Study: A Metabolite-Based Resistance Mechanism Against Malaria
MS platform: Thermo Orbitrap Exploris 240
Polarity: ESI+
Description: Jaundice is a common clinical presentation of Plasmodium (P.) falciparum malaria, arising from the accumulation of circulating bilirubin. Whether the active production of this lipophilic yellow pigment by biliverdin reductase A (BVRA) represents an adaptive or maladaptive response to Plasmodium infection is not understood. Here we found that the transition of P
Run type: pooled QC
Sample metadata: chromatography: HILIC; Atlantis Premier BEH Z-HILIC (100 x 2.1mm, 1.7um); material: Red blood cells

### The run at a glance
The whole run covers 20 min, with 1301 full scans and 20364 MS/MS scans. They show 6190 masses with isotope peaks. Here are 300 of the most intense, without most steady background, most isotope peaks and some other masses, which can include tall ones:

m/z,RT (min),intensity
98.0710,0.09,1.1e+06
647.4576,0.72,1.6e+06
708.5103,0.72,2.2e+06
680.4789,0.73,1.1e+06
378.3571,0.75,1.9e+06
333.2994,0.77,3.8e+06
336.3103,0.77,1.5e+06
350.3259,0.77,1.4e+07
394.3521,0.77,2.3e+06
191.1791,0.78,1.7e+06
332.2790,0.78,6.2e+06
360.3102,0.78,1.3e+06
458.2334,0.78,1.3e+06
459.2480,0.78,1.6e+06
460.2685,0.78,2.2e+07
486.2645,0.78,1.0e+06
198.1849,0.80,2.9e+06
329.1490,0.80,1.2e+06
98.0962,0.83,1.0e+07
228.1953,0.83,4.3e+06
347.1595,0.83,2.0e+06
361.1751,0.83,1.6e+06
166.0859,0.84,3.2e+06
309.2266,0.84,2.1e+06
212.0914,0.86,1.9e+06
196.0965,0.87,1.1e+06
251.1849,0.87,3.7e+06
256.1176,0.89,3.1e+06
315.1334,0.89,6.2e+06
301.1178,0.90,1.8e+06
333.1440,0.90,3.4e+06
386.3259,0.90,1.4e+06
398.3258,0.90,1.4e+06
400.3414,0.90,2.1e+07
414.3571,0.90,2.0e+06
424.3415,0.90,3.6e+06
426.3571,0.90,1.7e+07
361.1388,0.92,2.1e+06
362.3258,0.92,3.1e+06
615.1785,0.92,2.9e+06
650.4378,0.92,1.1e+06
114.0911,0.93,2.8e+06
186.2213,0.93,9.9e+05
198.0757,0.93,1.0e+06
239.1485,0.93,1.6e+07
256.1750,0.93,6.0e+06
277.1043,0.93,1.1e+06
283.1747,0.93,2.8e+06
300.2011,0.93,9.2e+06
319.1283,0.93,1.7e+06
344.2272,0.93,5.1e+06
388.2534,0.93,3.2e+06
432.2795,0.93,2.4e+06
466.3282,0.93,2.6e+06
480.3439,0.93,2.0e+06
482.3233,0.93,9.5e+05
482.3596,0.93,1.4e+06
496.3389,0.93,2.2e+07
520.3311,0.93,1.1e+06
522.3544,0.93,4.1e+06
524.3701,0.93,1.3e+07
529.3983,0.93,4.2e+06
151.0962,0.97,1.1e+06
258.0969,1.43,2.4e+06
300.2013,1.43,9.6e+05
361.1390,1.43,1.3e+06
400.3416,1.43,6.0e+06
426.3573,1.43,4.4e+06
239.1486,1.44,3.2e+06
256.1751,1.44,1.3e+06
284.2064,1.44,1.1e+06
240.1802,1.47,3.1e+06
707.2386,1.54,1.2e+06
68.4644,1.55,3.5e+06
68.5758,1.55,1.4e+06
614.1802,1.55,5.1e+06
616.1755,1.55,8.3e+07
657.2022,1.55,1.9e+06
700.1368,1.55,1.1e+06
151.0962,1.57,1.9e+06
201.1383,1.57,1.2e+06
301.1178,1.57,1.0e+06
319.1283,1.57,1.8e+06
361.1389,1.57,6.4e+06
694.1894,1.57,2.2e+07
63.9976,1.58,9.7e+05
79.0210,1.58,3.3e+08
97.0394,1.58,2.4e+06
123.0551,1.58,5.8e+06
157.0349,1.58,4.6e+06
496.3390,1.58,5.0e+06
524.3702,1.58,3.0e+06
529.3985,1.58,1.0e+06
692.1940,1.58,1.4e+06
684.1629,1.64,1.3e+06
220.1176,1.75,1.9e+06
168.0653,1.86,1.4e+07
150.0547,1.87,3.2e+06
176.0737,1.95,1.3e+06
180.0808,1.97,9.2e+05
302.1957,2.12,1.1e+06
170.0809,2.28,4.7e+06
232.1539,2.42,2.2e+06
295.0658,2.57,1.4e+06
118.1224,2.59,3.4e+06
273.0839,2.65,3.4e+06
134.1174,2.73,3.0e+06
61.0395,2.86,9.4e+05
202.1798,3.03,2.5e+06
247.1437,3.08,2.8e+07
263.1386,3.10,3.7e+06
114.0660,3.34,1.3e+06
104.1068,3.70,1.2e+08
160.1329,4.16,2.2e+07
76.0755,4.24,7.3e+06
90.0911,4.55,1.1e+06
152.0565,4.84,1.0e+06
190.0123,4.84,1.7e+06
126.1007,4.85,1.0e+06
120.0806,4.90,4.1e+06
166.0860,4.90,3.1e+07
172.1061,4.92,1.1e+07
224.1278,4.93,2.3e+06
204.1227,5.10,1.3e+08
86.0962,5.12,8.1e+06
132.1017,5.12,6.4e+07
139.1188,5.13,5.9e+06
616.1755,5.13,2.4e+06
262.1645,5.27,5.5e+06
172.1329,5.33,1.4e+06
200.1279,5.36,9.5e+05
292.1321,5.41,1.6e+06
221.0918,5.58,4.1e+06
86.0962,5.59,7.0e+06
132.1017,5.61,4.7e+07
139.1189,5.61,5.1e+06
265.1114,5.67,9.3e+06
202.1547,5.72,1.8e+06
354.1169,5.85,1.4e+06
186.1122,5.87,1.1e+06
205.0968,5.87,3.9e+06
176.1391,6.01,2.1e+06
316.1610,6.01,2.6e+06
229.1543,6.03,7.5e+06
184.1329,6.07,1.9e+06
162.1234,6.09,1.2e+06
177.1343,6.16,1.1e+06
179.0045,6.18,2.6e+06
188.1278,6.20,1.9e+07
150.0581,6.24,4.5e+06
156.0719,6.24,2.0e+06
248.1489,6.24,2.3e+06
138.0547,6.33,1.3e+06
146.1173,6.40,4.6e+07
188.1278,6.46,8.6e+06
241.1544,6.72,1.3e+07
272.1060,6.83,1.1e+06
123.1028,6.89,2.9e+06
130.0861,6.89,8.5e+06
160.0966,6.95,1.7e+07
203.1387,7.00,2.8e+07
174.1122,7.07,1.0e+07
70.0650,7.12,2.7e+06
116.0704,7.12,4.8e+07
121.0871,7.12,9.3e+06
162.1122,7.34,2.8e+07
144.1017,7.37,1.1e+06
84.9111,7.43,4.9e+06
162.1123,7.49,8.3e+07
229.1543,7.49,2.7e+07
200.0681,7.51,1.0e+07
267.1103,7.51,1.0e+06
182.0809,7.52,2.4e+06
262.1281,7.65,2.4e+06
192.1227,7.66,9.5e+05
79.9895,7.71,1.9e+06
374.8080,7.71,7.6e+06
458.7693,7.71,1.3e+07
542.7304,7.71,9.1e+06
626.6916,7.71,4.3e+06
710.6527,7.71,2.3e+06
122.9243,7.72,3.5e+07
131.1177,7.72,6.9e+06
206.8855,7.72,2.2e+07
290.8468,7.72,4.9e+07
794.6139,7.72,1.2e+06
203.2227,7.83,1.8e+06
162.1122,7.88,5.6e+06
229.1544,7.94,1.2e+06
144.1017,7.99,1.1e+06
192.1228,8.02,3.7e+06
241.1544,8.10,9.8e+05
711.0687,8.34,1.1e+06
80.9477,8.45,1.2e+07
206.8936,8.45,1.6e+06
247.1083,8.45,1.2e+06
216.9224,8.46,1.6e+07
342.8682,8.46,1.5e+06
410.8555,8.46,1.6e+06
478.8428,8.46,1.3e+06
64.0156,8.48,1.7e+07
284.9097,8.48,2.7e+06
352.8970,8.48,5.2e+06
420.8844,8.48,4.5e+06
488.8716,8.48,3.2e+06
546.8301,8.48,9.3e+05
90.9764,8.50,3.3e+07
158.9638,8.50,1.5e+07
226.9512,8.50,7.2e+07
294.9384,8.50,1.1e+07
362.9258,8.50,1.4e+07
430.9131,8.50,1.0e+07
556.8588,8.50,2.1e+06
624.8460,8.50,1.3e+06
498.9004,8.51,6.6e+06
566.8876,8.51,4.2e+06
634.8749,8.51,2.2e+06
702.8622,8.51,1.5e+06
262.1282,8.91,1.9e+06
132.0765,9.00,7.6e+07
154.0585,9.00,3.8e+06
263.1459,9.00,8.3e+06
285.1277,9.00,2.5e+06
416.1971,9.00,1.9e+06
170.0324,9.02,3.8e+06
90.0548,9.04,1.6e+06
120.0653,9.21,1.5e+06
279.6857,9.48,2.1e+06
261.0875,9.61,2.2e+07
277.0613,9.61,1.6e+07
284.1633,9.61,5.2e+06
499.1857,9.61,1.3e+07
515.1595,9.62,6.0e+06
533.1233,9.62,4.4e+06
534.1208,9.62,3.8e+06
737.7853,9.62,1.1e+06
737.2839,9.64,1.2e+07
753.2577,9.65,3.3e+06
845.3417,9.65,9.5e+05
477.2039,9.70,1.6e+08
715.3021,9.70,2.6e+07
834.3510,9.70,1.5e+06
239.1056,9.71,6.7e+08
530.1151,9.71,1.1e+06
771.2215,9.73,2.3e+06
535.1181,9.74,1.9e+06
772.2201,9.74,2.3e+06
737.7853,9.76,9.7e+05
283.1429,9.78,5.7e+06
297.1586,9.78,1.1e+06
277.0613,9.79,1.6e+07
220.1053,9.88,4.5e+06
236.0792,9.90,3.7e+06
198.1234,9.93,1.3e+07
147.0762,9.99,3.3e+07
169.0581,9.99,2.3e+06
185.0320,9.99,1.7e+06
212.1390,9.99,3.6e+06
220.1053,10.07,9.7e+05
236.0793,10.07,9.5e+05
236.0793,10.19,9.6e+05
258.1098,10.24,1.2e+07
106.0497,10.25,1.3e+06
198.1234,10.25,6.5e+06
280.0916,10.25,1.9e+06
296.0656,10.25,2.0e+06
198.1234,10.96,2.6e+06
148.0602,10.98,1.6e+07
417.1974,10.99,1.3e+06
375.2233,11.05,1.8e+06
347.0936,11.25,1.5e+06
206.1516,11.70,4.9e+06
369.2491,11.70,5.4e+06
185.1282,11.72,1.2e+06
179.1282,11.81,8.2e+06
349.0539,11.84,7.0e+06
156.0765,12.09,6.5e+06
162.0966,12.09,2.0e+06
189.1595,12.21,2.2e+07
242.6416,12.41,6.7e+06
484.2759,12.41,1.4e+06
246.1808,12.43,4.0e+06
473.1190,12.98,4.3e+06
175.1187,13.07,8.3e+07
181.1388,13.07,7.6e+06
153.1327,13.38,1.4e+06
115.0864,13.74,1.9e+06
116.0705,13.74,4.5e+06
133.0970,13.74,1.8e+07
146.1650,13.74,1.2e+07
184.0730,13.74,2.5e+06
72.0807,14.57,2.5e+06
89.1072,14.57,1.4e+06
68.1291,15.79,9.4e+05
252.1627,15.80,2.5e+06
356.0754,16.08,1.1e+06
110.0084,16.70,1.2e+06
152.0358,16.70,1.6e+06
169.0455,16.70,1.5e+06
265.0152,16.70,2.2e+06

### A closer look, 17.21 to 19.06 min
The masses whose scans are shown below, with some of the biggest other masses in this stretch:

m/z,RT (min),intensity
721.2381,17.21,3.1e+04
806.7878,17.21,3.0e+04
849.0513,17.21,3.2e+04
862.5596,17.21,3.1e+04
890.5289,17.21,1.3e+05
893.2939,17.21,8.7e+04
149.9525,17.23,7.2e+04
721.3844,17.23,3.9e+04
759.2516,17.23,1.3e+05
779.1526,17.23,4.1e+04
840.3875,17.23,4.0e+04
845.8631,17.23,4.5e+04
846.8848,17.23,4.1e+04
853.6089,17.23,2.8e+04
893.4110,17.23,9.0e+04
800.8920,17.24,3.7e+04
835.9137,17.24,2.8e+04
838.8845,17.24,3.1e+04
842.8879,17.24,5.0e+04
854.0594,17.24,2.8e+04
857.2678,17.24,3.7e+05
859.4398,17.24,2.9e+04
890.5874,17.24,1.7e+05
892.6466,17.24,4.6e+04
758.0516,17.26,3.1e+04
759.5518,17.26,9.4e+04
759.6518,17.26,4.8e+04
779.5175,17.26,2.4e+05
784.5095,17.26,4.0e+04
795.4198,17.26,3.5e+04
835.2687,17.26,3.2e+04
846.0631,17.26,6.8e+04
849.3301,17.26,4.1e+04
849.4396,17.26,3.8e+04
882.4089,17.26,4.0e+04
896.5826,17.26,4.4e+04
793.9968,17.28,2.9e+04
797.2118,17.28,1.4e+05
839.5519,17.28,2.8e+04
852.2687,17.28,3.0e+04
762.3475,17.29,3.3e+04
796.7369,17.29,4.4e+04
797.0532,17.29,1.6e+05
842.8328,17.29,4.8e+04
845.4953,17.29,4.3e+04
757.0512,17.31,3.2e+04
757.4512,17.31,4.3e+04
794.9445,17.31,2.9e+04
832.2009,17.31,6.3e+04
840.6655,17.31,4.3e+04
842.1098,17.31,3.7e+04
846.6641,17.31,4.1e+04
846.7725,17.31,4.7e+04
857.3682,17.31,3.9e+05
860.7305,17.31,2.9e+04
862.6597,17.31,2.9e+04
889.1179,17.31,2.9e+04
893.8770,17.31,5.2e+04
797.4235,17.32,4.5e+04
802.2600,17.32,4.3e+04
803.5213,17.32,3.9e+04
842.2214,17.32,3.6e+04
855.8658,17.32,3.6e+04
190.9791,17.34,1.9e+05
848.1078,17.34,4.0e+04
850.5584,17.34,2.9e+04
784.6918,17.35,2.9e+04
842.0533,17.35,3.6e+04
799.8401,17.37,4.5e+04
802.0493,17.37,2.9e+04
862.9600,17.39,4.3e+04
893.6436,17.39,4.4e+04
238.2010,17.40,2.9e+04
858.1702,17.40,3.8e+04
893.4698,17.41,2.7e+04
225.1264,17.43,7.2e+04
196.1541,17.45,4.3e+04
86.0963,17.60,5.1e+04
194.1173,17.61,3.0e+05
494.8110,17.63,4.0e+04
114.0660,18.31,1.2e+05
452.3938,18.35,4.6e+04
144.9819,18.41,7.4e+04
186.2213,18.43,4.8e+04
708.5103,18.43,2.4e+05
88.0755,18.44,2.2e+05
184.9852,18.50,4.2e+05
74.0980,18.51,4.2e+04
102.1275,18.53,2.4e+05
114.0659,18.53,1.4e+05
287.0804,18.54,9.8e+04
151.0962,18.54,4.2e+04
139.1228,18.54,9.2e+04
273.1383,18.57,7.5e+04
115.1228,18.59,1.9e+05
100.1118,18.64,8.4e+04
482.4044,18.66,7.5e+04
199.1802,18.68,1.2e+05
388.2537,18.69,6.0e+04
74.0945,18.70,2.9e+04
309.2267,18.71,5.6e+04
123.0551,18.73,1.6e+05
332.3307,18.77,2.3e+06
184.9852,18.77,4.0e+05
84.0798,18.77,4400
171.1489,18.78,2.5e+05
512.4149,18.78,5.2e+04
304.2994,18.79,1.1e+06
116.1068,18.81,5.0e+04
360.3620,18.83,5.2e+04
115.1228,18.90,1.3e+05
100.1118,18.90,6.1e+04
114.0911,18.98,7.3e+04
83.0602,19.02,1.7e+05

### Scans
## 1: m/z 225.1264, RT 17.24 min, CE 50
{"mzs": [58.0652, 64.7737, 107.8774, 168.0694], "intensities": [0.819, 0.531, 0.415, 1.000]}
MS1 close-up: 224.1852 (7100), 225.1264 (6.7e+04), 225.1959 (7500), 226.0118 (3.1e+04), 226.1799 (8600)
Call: Ion C8H21N2O3S+, likely [M+H]+ of C8H20N2O3S; structure open.
Annotated peaks:
  58.0652: C3H8N+
  168.0694: C5H14NO3S+

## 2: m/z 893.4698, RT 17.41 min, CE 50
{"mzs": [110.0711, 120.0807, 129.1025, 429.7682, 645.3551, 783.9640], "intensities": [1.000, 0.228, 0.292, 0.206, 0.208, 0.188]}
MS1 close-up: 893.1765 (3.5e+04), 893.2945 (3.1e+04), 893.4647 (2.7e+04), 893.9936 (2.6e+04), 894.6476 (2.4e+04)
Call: Formula: undetermined. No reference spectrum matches. The spectrum may be mixed.

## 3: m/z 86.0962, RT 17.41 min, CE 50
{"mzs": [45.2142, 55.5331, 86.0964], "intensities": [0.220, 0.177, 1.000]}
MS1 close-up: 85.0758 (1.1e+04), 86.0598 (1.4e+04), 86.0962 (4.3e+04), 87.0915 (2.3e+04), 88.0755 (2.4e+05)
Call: Ion formula probably C5H12N+. This scan alone may not settle the call.

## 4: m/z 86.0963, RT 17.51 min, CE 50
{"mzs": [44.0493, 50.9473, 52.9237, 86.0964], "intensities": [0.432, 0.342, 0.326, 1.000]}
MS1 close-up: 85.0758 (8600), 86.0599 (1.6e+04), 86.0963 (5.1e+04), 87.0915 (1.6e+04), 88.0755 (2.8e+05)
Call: The ion is C5H12N+. May be an in-source fragment.

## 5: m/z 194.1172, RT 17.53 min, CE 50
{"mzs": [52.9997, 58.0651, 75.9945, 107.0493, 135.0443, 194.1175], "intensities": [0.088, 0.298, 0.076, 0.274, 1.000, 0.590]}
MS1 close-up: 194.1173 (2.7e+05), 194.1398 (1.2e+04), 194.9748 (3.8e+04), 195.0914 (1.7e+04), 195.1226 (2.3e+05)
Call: Precursor loses C3H9N to 135.0443. Formula: undetermined. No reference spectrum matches.

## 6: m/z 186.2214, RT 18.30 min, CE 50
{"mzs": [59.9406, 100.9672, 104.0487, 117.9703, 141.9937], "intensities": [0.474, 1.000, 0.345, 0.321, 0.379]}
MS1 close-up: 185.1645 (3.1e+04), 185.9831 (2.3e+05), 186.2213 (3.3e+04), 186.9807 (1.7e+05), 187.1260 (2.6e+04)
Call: Ion formula probably C12H28N+. Much of the strong signal is not assigned to this ion. The spectrum may be mixed.

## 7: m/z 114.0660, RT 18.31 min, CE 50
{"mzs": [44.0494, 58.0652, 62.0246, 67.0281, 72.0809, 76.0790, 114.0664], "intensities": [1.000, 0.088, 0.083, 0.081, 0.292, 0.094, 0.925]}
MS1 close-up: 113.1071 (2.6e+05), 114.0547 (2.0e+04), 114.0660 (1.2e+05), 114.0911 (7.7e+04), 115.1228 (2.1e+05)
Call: Ion C4H8N3O+, likely [M+H]+ of C4H7N3O; structure open. This scan alone may not settle the call. The spectrum may be mixed.
Candidates for C4H7N3O [M+H]+, with the chance of each:
  Creatinine, CN1CC(=O)NC1=N, p=0.26
  not listed, p=0.74
Annotated peaks:
  44.0494: C2H6N+
  58.0652: C3H8N+
  67.0281: C3H3N2+
  114.0664: C4H8N3O+ (precursor)

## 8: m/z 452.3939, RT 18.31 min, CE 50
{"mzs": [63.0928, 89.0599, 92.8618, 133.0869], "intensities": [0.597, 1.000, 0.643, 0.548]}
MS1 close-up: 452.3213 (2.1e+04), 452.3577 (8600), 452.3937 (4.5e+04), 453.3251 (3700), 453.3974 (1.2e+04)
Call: Ion formula probably C24H54NO6+.

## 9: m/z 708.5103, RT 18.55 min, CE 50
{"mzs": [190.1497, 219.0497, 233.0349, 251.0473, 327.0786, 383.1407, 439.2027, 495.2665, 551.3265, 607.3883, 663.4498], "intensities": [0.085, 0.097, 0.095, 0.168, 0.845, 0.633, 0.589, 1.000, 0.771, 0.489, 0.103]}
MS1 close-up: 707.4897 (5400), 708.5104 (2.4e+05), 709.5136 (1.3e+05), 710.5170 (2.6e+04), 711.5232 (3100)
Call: Formula candidates: C44H71NO4P+, score 0.39. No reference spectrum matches.

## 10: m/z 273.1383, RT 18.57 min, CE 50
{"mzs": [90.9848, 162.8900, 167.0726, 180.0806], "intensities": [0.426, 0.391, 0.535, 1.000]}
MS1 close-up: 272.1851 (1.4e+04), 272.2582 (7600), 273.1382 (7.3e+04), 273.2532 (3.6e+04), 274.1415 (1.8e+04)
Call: Ion formula probably C19H17N2+. This scan alone may not settle the call.
Candidates for C19H16N2 [M+H]+, with the chance of each:
  N,N'-diphenylbenzenecarboximidamide, c1ccc(N=C(Nc2ccccc2)c2ccccc2)cc1, p=0.19
  N-(benzhydrylideneamino)aniline, c1ccc(NN=C(c2ccccc2)c2ccccc2)cc1, p=0.03
  not listed, p=0.78
Annotated peaks:
  167.0726: C12H9N+•
  180.0806: C13H10N+

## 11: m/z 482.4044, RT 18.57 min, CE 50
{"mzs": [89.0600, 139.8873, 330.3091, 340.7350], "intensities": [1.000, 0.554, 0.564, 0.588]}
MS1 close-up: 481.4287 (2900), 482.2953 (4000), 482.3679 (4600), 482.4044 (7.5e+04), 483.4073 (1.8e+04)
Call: Ion formula probably C25H56NO7+. This scan alone may not settle the call. Much of the strong signal is not assigned to this ion.

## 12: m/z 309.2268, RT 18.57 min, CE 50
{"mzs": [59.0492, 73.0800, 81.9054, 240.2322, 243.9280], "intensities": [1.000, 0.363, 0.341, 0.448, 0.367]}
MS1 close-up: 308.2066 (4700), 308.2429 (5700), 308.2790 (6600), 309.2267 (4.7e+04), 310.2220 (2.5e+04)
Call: The ion is C15H33O6+. This scan alone may not settle the call. Much of the strong signal is not assigned to this ion.

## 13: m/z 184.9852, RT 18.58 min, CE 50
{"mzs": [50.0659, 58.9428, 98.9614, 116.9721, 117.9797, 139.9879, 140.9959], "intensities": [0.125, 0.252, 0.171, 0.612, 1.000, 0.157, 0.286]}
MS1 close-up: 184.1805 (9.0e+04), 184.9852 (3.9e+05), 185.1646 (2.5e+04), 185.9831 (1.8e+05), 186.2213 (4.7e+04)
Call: Reads as inorganic or metal-containing ion.

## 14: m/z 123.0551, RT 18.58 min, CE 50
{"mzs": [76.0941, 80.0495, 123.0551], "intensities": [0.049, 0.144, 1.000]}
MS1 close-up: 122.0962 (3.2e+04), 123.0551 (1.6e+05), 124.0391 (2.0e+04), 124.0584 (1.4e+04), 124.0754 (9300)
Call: Ion C6H7N2O+, likely [M+H]+ of C6H6N2O; structure open. This scan alone may not settle the call.
Candidates for C6H6N2O [M+H]+, with the chance of each:
  Nicotinamide, NC(=O)c1cccnc1, p=0.39
  Isonicotinamide, NC(=O)c1ccncc1, p=0.07
  4H-pyrrolo[1,2-e][1,2,5]oxadiazine, C1=NOc2cccn2C1, p=0.04
  not listed, p=0.50
Annotated peaks:
  80.0495: C5H6N+
  123.0551: C6H7N2O+ (precursor)

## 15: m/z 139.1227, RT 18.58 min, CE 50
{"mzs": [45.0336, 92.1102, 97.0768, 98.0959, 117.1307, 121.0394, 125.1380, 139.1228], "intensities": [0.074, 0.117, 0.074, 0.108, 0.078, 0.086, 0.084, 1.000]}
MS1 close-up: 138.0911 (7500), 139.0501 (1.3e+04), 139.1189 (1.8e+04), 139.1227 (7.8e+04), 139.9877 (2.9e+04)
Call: Ion formula probably C8H15N2+.

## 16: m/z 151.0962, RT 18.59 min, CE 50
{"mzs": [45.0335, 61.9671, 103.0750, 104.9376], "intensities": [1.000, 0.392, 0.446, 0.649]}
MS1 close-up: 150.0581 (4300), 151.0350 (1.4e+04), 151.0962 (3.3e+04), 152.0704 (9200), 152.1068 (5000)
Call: Ion C6H15O4+, likely [M+H]+ of C6H14O4; structure open.
Candidates for C6H14O4 [M+H]+, with the chance of each:
  Triethylene glycol, OCCOCCOCCO, p=0.14
  (4-hydroperoxy-3-methylbutoxy)methanol, CC(CCOCO)COO, p=0.03
  not listed, p=0.83
Annotated peaks:
  45.0335: C2H5O+
  103.0750: C5H11O2+

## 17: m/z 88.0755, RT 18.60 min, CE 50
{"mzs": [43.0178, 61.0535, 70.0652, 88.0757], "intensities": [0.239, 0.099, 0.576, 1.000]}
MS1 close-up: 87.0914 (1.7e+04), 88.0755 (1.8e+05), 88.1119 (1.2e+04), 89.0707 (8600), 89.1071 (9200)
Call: Ion C4H10NO+, likely [M+H]+ of C4H9NO; structure open.
Candidates for C4H9NO [M+H]+, with the chance of each:
  3-aminobut-3-en-2-ol, C=C(N)C(C)O, p=0.10
  2-(1-Aziridinyl)ethanol, OCCN1CC1, p=0.06
  (1-methylaziridin-2-yl)methanol, CN1CC1CO, p=0.04
  not listed, p=0.80
Annotated peaks:
  43.0178: C2H3O+
  70.0652: C4H8N+
  88.0757: C4H10NO+ (precursor)

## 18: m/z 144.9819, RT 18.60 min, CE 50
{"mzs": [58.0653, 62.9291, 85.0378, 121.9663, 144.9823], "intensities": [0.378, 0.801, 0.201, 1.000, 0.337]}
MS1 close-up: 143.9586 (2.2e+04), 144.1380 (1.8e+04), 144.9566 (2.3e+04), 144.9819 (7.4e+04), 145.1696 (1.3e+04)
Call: Reads as inorganic or metal-containing ion.

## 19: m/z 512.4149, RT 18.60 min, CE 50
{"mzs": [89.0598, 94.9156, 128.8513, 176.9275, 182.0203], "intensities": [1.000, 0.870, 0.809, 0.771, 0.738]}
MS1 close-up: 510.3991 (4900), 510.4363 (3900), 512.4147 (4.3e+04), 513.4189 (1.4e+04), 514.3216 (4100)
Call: Ion formula probably C26H58NO8+. This scan alone may not settle the call. Much of the strong signal is not assigned to this ion.

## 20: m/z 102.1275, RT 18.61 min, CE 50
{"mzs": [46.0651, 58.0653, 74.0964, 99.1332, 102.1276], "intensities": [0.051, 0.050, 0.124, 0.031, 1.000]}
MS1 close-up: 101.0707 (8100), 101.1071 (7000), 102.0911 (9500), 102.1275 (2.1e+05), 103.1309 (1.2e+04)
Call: Likely Triethylamine, CCN(CC)CC (C6H15N, [M+H]+). Class: Organonitrogen compounds.
Candidates for C6H15N [M+H]+, with the chance of each:
  Triethylamine, CCN(CC)CC, p=0.71
  not listed, p=0.29
Annotated peaks:
  46.0651: C2H8N+
  58.0653: C3H8N+
  74.0964: C4H12N+
  102.1276: C6H16N+ (precursor)

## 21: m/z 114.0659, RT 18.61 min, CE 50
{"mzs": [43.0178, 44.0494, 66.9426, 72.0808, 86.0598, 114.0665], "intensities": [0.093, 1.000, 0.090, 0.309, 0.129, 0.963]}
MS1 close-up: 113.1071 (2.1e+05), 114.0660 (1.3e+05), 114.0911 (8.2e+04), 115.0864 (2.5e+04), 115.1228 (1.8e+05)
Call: Likely Creatinine, CN1CC(=O)NC1=N (C4H7N3O, [M+H]+). Class: Carboxylic acids and derivatives.
Candidates for C4H7N3O [M+H]+, with the chance of each:
  Creatinine, CN1CC(=O)NC1=N, p=0.86
  not listed, p=0.14
Annotated peaks:
  43.0178: C2H3O+
  44.0494: C2H6N+
  114.0665: C4H8N3O+ (precursor)

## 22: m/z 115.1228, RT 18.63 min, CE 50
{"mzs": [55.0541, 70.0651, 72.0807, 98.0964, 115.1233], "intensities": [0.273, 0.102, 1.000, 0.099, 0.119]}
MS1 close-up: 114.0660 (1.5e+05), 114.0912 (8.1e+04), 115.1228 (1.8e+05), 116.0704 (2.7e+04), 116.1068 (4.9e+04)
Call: Ion C6H15N2+, likely [M+H]+ of C6H14N2; structure open.
Candidates for C6H14N2 [M+H]+, with the chance of each:
  2,4,5-trimethylimidazolidine, CC1NC(C)C(C)N1, p=0.05
  2-methyl-1,3-diazepane, CC1NCCCCN1, p=0.04
  N'-ethenylbutane-1,4-diamine, C=CNCCCCN, p=0.04
  2-(aziridin-1-yl)-2-methylpropan-1-amine, CC(C)(CN)N1CC1, p=0.03
  not listed, p=0.84
Annotated peaks:
  55.0541: C4H7+
  70.0651: C4H8N+
  72.0807: C4H10N+
  98.0964: C6H12N+
  115.1233: C6H15N2+ (precursor)

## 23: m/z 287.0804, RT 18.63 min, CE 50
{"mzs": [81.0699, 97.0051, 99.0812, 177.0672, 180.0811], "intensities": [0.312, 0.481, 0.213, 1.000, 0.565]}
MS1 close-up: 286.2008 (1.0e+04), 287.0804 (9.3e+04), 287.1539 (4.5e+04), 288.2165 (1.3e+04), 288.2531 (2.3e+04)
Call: Ion C9H21O6P2+, likely [M+H]+ of C9H20O6P2; structure open.
Candidates for C9H20O6P2 [M+H]+, with the chance of each:
  CCC1(COP(C)(=O)OC)COP(C)(=O)OC1, p=0.27
  not listed, p=0.73
Annotated peaks:
  81.0699: C6H9+
  97.0051: CH6O3P+
  99.0812: C6H11O+
  177.0672: C7H14O3P+

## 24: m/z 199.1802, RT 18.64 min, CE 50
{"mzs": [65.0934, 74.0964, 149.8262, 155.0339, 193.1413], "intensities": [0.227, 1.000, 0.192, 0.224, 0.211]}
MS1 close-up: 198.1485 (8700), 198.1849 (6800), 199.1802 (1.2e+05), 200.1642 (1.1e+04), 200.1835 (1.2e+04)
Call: Ion formula probably C11H23N2O+.
Annotated peaks:
  74.0964: C4H12N+

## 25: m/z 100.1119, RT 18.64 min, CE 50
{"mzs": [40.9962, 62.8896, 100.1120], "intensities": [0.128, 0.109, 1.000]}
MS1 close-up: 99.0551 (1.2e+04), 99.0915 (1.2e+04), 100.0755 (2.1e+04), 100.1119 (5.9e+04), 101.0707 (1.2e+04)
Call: The ion is C6H14N+. This scan alone may not settle the call.

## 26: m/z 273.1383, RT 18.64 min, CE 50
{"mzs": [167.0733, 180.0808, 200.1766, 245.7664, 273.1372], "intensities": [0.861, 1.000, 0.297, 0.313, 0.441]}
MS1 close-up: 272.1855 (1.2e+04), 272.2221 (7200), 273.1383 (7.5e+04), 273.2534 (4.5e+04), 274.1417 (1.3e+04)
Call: Ion formula probably C19H17N2+.
Candidates for C19H16N2 [M+H]+, with the chance of each:
  N,N'-diphenylbenzenecarboximidamide, c1ccc(N=C(Nc2ccccc2)c2ccccc2)cc1, p=0.28
  not listed, p=0.72
Annotated peaks:
  167.0733: C12H9N+•
  180.0808: C13H10N+
  273.1372: C19H17N2+ (precursor)

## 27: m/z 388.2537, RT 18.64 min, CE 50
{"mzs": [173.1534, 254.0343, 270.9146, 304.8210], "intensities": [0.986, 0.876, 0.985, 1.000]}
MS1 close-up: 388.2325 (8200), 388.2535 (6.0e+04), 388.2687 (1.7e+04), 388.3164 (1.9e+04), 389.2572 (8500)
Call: Ion formula probably C16H38NO9+. This scan alone may not settle the call. Much of the strong signal is not assigned to this ion.

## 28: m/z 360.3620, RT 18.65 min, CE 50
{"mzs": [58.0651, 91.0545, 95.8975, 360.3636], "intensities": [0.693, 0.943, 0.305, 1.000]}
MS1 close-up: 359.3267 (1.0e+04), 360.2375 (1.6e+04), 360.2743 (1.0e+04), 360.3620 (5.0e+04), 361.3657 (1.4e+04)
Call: [M]+ of C25H46N; probably Cetalkonium, CCCCCCCCCCCCCCCC[N+](C)(C)Cc1ccccc1 or a near isomer.
Annotated peaks:
  58.0651: C3H8N+
  91.0545: C7H7+
  360.3636: C25H46N+ (precursor)

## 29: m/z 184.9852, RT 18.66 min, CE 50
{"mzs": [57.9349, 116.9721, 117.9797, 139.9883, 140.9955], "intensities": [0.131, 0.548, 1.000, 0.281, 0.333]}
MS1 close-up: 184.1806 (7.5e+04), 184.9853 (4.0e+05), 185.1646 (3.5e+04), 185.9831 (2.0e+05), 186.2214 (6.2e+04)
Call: Reads as inorganic or metal-containing ion.

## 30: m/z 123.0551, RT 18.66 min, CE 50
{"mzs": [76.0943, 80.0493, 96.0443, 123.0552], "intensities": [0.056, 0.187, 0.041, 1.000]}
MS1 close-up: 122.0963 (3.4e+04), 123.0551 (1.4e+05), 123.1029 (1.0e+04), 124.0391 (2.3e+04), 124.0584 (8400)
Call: Ion C6H7N2O+, likely [M+H]+ of C6H6N2O; structure open.
Candidates for C6H6N2O [M+H]+, with the chance of each:
  Nicotinamide, NC(=O)c1cccnc1, p=0.49
  Isonicotinamide, NC(=O)c1ccncc1, p=0.15
  CC1=NNC(=O)C12C=C2 (in silico), p=0.03
  not listed, p=0.33
Annotated peaks:
  80.0493: C5H6N+
  96.0443: C5H6NO+
  123.0552: C6H7N2O+ (precursor)

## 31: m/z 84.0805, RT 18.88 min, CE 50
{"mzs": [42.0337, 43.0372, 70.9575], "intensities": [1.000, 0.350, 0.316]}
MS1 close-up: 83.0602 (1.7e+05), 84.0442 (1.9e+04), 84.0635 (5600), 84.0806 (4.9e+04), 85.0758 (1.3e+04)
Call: The ion is C5H10N+. May be an in-source fragment.
Annotated peaks:
  42.0337: C2H4N+

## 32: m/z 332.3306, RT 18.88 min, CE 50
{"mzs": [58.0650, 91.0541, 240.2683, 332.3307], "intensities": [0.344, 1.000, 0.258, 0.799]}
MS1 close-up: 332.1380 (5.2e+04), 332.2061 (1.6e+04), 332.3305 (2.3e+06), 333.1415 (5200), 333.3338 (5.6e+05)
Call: Benzyl-dimethyl-tetradecylammonium, CCCCCCCCCCCCCC[N+](C)(C)Cc1ccccc1 or a close isomer (C23H42N, [M]+).
Annotated peaks:
  58.0650: C3H8N+
  91.0541: C7H7+
  240.2683: C16H34N+
  332.3307: C23H42N+ (precursor)

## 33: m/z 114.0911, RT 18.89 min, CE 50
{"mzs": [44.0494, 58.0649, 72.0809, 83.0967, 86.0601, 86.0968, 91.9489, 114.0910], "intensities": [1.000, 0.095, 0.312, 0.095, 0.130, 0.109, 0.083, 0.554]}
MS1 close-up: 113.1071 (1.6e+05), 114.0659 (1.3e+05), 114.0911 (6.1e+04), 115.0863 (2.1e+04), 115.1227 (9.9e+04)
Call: The ion is C6H12NO+.
Annotated peaks:
  44.0494: C2H6N+
  58.0649: C3H8N+
  72.0809: C4H10N+
  86.0601: C4H8NO+
  86.0968: C5H12N+
  114.0910: C6H12NO+ (precursor)

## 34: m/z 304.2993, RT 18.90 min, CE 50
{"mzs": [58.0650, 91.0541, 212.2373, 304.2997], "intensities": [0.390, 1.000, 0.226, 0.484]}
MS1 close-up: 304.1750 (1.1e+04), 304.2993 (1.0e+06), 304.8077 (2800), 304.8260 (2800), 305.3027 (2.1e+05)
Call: The ion is C21H38N+.
Annotated peaks:
  58.0650: C3H8N+
  91.0541: C7H7+
  212.2373: C14H30N+
  304.2997: C21H38N+ (precursor)

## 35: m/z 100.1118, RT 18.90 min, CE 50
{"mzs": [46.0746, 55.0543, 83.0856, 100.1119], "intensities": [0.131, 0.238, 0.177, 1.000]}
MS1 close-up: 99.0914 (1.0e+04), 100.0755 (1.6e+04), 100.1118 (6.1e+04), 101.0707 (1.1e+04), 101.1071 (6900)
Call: The ion is C6H14N+.
Annotated peaks:
  55.0543: C4H7+
  83.0856: C6H11+
  100.1119: C6H14N+ (precursor)

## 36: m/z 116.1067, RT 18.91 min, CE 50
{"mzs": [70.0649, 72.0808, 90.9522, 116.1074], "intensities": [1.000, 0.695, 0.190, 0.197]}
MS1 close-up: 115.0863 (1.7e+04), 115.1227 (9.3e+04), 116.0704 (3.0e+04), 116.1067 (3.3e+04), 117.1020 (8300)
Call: The ion is C6H14NO+.
Annotated peaks:
  70.0649: C4H8N+
  72.0808: C4H10N+
  116.1074: C6H14NO+ (precursor)

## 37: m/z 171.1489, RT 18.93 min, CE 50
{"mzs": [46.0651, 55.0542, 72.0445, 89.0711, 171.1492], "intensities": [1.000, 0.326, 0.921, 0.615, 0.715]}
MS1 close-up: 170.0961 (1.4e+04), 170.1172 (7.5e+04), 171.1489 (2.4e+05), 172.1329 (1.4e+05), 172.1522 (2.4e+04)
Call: Best structure, with high confidence: 3-Cyclohexyl-1,1-dimethylurea, CN(C)C(=O)NC1CCCCC1 (C9H18N2O, [M+H]+). Class: Organic carbonic acids and derivatives.
Candidates for C9H18N2O [M+H]+, with the chance of each:
  3-Cyclohexyl-1,1-dimethylurea, CN(C)C(=O)NC1CCCCC1, p=0.92
  not listed, p=0.08
Annotated peaks:
  46.0651: C2H8N+
  55.0542: C4H7+
  72.0445: C3H6NO+
  89.0711: C3H9N2O+
  171.1492: C9H19N2O+ (precursor)

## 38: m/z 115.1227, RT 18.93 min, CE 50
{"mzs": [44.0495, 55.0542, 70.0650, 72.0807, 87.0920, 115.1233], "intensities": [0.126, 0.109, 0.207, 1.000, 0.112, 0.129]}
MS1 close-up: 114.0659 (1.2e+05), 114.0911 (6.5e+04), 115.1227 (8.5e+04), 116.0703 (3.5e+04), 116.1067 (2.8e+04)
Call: Ion C6H15N2+, likely [M+H]+ of C6H14N2; structure open.
Candidates for C6H14N2 [M+H]+, with the chance of each:
  2,4,5-trimethylimidazolidine, CC1NC(C)C(C)N1, p=0.05
  2-methyl-1,3-diazepane, CC1NCCCCN1, p=0.04
  N'-ethenylbutane-1,4-diamine, C=CNCCCCN, p=0.04
  2-(aziridin-1-yl)-2-methylpropan-1-amine, CC(C)(CN)N1CC1, p=0.03
  not listed, p=0.84
Annotated peaks:
  44.0495: C2H6N+
  55.0542: C4H7+
  70.0650: C4H8N+
  72.0807: C4H10N+
  87.0920: C4H11N2+
  115.1233: C6H15N2+ (precursor)

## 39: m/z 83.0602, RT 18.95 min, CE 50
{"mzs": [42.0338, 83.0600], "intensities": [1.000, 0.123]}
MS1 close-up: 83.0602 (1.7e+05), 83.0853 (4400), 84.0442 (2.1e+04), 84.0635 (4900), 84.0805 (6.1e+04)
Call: The ion is C4H7N2+.
Annotated peaks:
  42.0338: C2H4N+
  83.0600: C4H7N2+ (precursor)

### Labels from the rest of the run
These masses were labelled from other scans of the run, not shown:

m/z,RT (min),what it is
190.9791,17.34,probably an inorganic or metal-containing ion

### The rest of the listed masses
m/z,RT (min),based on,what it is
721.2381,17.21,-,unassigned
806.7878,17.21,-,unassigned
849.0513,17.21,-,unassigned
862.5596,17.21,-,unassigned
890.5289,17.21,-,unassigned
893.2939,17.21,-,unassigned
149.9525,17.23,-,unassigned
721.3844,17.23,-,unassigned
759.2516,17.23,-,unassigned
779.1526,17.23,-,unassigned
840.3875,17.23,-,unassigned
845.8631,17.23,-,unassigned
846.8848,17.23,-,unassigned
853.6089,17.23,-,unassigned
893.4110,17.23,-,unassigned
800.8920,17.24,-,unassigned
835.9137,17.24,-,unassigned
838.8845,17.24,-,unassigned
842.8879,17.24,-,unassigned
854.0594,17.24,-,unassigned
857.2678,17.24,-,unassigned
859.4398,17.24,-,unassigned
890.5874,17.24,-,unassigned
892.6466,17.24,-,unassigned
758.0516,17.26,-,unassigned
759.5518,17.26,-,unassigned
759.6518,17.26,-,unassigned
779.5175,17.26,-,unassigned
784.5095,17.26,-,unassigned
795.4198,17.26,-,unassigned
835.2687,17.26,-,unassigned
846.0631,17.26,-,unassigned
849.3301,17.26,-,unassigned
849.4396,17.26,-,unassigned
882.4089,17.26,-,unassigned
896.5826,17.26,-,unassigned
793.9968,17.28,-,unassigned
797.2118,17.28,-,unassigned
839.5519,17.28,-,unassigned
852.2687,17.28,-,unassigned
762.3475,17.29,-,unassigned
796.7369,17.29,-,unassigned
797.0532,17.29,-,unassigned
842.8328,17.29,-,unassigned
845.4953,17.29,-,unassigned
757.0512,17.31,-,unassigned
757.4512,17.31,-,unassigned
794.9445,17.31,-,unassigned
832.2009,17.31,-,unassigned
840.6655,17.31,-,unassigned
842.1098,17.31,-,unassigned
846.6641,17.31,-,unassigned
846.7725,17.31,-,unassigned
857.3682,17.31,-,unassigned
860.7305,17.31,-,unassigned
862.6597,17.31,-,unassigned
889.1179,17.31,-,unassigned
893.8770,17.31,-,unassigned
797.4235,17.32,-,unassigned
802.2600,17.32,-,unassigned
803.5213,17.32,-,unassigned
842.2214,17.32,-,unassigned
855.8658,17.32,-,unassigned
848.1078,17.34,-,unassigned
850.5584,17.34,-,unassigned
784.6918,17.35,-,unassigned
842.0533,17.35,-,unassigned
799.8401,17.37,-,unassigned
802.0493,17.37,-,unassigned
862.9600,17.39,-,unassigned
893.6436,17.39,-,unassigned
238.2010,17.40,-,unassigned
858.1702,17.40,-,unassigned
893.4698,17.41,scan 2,unassigned
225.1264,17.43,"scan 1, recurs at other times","probably C8H20N2O3S [M+H]+ (perhaps background, or a peak's tail)"
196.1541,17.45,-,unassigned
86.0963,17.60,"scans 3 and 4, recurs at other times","tentatively C5H12N+ (perhaps background, or a peak's tail)"
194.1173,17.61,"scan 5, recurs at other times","unassigned (perhaps background, or a peak's tail)"
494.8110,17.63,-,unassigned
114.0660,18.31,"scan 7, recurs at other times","probably C4H7N3O [M+H]+ (the spectrum may be mixed) (perhaps background, or a peak's tail)"
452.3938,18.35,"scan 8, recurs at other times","tentatively C24H54NO6+ (perhaps background, or a peak's tail)"
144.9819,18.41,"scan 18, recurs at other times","probably an inorganic or metal-containing ion (perhaps background, or a peak's tail)"
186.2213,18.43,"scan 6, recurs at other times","tentatively C12H28N+ (the spectrum may be mixed) (perhaps background, or a peak's tail)"
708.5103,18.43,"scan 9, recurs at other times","unassigned (perhaps background, or a peak's tail)"
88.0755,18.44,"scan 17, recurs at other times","probably C4H9NO [M+H]+ (perhaps background, or a peak's tail)"
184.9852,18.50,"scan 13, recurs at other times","probably an inorganic or metal-containing ion (perhaps background, or a peak's tail)"
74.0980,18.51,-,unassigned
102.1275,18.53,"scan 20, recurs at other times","likely Triethylamine, C6H15N [M+H]+, usually a lab contaminant (perhaps background, or a peak's tail)"
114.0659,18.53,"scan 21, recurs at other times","likely Creatinine, C4H7N3O [M+H]+ (perhaps background, or a peak's tail)"
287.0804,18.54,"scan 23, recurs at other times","probably C9H20O6P2 [M+H]+ (perhaps background, or a peak's tail)"
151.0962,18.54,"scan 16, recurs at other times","probably C6H14O4 [M+H]+ (perhaps background, or a peak's tail)"
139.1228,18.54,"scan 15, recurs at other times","tentatively C8H15N2+ (perhaps background, or a peak's tail)"
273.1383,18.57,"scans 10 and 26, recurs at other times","tentatively C19H17N2+ (perhaps background, or a peak's tail)"
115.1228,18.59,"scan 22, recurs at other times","probably C6H14N2 [M+H]+ (perhaps background, or a peak's tail)"
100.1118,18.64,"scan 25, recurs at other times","probably C6H14N+ (perhaps background, or a peak's tail)"
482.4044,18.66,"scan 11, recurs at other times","tentatively C25H56NO7+ (the spectrum may be mixed) (perhaps background, or a peak's tail)"
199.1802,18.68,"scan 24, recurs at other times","tentatively C11H23N2O+ (perhaps background, or a peak's tail)"
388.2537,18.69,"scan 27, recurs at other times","tentatively C16H38NO9+ (the spectrum may be mixed) (perhaps background, or a peak's tail)"
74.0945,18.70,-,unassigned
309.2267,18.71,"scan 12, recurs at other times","probably C15H33O6+ (the spectrum may be mixed) (perhaps background, or a peak's tail)"
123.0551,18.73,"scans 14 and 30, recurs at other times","probably C6H6N2O [M+H]+ (perhaps background, or a peak's tail)"
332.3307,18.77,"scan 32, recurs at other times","Benzyl-dimethyl-tetradecylammonium or an isomer, C23H42N [M]+, usually a lab contaminant (perhaps background, or a peak's tail)"
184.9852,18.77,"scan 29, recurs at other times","probably an inorganic or metal-containing ion (perhaps background, or a peak's tail)"
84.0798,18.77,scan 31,C5H10N+
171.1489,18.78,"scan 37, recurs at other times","3-Cyclohexyl-1,1-dimethylurea, C9H18N2O [M+H]+ (perhaps background, or a peak's tail)"
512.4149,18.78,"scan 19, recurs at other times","tentatively C26H58NO8+ (the spectrum may be mixed) (perhaps background, or a peak's tail)"
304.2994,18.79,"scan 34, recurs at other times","C21H38N+ (perhaps background, or a peak's tail)"
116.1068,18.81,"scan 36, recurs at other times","C6H14NO+ (perhaps background, or a peak's tail)"
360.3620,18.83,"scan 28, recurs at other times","likely Cetalkonium or an isomer, C25H46N [M]+, usually a lab contaminant (perhaps background, or a peak's tail)"
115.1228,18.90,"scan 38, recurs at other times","probably C6H14N2 [M+H]+ (perhaps background, or a peak's tail)"
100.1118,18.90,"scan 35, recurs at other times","C6H14N+ (perhaps background, or a peak's tail)"
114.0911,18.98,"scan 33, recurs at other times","C6H12NO+ (perhaps background, or a peak's tail)"
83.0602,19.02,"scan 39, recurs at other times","C4H7N2+ (perhaps background, or a peak's tail)"